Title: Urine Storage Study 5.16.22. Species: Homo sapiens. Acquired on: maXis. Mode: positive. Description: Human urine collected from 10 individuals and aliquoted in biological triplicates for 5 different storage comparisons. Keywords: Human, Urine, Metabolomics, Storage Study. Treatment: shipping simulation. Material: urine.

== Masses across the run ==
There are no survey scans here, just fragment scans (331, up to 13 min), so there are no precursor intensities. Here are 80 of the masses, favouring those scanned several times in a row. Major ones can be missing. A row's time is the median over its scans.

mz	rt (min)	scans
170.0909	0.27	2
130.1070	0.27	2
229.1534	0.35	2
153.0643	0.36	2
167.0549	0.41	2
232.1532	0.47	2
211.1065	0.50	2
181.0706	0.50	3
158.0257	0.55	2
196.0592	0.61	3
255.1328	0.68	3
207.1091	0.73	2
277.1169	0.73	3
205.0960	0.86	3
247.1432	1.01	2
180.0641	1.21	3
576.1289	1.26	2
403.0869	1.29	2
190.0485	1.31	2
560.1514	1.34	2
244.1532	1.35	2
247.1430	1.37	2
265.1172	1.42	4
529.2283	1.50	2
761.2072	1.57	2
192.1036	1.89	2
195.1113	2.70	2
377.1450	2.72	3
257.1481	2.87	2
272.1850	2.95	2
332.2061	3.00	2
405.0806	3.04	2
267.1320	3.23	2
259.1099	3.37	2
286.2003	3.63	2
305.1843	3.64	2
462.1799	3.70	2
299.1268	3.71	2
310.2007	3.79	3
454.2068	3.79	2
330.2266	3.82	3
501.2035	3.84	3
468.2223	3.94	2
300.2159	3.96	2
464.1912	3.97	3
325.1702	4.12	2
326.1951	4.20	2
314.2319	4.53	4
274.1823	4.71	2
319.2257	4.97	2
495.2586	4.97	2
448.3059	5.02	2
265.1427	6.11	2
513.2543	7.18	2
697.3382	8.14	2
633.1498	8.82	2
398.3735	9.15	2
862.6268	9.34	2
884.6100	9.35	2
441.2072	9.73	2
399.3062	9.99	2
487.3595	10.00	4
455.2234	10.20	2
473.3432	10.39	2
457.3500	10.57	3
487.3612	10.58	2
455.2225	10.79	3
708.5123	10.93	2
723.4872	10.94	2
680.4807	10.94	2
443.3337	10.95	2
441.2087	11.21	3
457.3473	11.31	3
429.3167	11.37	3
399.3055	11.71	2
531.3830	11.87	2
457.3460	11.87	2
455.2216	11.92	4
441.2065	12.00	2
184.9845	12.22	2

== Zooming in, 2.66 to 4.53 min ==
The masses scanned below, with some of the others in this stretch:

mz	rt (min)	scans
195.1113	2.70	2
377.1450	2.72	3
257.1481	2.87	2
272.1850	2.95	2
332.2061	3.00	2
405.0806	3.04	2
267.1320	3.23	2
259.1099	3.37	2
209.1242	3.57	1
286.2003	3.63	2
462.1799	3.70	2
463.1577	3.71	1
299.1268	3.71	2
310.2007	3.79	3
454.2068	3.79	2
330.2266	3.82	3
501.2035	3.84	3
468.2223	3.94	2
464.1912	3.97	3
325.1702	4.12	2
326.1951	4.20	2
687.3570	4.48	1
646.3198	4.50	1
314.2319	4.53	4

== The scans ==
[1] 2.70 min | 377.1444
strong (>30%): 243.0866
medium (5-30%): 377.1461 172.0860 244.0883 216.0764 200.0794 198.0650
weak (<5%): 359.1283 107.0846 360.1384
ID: Neutral formula C17H20N4O6 ([M+H]+); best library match Riboflavin, SMILES Cc1cc2nc3c(=O)[nH]c(=O)nc-3n(CC(O)C(O)C(O)CO)c2cc1C.
Fragment ions: 172.0860 C10H10N3+ | 198.0650 C11H8N3O+ | 200.0794 C11H10N3O+ | 377.1461 C17H21N4O6+ precursor

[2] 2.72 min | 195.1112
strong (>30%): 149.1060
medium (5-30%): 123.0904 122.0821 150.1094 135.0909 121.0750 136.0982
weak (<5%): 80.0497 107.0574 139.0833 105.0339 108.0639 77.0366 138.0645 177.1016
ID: Likely formula C10H14N2O2 ([M+H]+, ion C10H15N2O2+). Confidence 0.96. Class: Diazines.
Fragment ions: 80.0497 C5H6N+ | 121.0750 C7H9N2+ | 122.0821 C7H10N2+• | 123.0904 C7H11N2+ | 135.0909 C8H11N2+ | 149.1060 C9H13N2+
Structure candidates for C10H14N2O2 [M+H]+, most likely first: 4-(5,6-dimethylpyrazin-2-yl)butanoic acid, Cc1ncc(CCCC(=O)O)nc1C (0.10) | Cc1cnc(C)c(CCCC(=O)O)n1 (in silico) (0.07) | Cc1cnc(CCCC(=O)O)c(C)n1 (in silico) (0.04) | something else (0.79)

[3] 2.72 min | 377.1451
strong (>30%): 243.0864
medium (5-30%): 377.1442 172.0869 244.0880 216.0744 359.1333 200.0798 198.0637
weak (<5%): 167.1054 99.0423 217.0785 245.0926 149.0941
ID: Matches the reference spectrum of Riboflavin. Formula C17H20N4O6, ion [M+H]+, structure Cc1cc2nc3c(=O)[nH]c(=O)nc-3n(CC(O)C(O)C(O)CO)c2cc1C. Class: Pteridines and derivatives.
Fragment ions: 99.0423 C5H7O2+ | 172.0869 C12H12O+• | 198.0637 C11H8N3O+ | 200.0798 C11H10N3O+ | 359.1333 C17H19N4O5+ | 377.1442 C17H21N4O6+ precursor

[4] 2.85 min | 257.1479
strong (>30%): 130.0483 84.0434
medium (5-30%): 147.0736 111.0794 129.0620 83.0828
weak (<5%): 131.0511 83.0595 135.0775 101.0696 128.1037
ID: Likely formula C12H20N2O4 ([M+H]+, ion C12H21N2O4+). Confidence 0.72. Class: Carboxylic acids and derivatives.
Fragment ions: 83.0595 C4H7N2+ | 84.0434 C4H6NO+ | 111.0794 C7H11O+ | 130.0483 C5H8NO3+
Structure candidates for C12H20N2O4 [M+H]+, most likely first: N(2)-[(2E)-3-methylhex-2-enoyl]-glutamine, CCCC(C)=CC(=O)NC(CCC(N)=O)C(=O)O (0.17) | 5-amino-2-(hept-2-enoylamino)-5-oxopentanoic acid, CCCCC=CC(=O)NC(CCC(N)=O)C(=O)O (in silico) (0.06) | something else (0.77)

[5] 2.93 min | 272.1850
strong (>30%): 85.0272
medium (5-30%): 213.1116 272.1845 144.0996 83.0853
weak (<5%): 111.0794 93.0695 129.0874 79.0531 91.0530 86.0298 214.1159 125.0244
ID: Level 3: CAR 7:1 | C14H25NO4 | [M+H]+.
Fragment ions: 83.0853 C6H11+ | 85.0272 C4H5O2+ | 111.0794 C7H11O+ | 144.0996 C7H14NO2+ | 272.1845 C14H26NO4+ precursor

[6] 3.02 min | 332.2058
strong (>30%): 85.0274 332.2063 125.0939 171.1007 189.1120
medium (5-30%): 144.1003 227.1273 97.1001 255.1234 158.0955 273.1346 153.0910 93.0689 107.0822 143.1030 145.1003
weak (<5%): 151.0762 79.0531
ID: Lipid: CAR 9:1;O2 (C16H29NO6, [M+H]+). Only the carbons, unsaturation and extra oxygens of the chain are known.
Fragment ions: 79.0531 C6H7+ | 85.0274 C4H5O2+ | 93.0689 C7H9+ | 97.1001 C7H13+ | 125.0939 C8H13O+ | 144.1003 C7H14NO2+ | 145.1003 C11H13+ | 158.0955 C11H12N+ | 171.1007 C9H15O3+ | 227.1273 C15H17NO+• | 332.2063 C16H30NO6+ precursor

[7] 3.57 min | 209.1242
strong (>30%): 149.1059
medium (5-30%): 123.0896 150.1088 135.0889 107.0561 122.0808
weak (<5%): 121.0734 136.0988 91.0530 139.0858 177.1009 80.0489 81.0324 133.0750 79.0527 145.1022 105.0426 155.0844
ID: Small ions: 122.0808 C4H12NO3+.

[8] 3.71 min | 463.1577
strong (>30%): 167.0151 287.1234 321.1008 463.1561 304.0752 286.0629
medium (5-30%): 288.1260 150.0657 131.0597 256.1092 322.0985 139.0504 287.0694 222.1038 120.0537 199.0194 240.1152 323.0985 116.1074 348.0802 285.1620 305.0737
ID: Likely formula C21H28O10 ([M+Na]+, ion C21H28NaO10+). A better scan would help confirm this. Confidence 0.87.
Fragment ions: 150.0657 C9H10O2+• | 199.0194 C6H8NaO6+ | 287.0694 C10H16NaO8+ | 287.1234 C15H20NaO4+ | 322.0985 C14H19NaO7+• | 463.1561 C21H28NaO10+ precursor
Structure candidates for C21H28O10 [M+Na]+, most likely first: gamma-CEHC glucuronide, Cc1c(OC2OC(C(=O)O)C(O)C(O)C2O)cc2c(c1C)OC(C)(CCC(=O)O)CC2 (0.36) | something else (0.64)

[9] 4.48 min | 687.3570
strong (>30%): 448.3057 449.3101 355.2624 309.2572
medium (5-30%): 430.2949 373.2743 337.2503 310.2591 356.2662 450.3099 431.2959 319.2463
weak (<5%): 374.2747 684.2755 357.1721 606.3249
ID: Tentative composition C32H56NaO14+. A better scan would help confirm this.

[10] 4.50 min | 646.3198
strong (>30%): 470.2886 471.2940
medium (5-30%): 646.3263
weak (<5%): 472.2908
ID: Tentative composition C32H49NNaO11+. This ion alone may not settle the call. Confidence 0.68.

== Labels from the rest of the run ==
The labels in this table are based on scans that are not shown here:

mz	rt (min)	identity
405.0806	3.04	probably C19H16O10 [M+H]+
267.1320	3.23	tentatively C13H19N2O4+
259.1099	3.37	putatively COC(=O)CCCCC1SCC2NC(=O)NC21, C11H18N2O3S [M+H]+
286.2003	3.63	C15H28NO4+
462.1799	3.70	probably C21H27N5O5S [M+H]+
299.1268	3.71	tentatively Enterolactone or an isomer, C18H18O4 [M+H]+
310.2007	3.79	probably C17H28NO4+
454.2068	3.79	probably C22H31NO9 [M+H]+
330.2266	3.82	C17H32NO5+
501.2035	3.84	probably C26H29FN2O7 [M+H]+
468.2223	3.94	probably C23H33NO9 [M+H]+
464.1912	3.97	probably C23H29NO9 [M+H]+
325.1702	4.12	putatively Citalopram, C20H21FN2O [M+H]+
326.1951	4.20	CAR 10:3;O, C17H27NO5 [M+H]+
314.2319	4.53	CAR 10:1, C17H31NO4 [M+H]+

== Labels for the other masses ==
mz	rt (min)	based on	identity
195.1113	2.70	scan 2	probably C10H14N2O2 [M+H]+
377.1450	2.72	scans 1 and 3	putatively Riboflavin, C17H20N4O6 [M+H]+
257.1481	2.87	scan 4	probably C12H20N2O4 [M+H]+
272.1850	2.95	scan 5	CAR 7:1, C14H25NO4 [M+H]+
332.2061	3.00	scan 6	CAR 9:1;O2, C16H29NO6 [M+H]+
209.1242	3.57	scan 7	unknown
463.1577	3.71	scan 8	probably C21H28O10 [M+Na]+
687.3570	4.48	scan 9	tentatively C32H56NaO14+
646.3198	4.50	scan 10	tentatively C32H49NNaO11+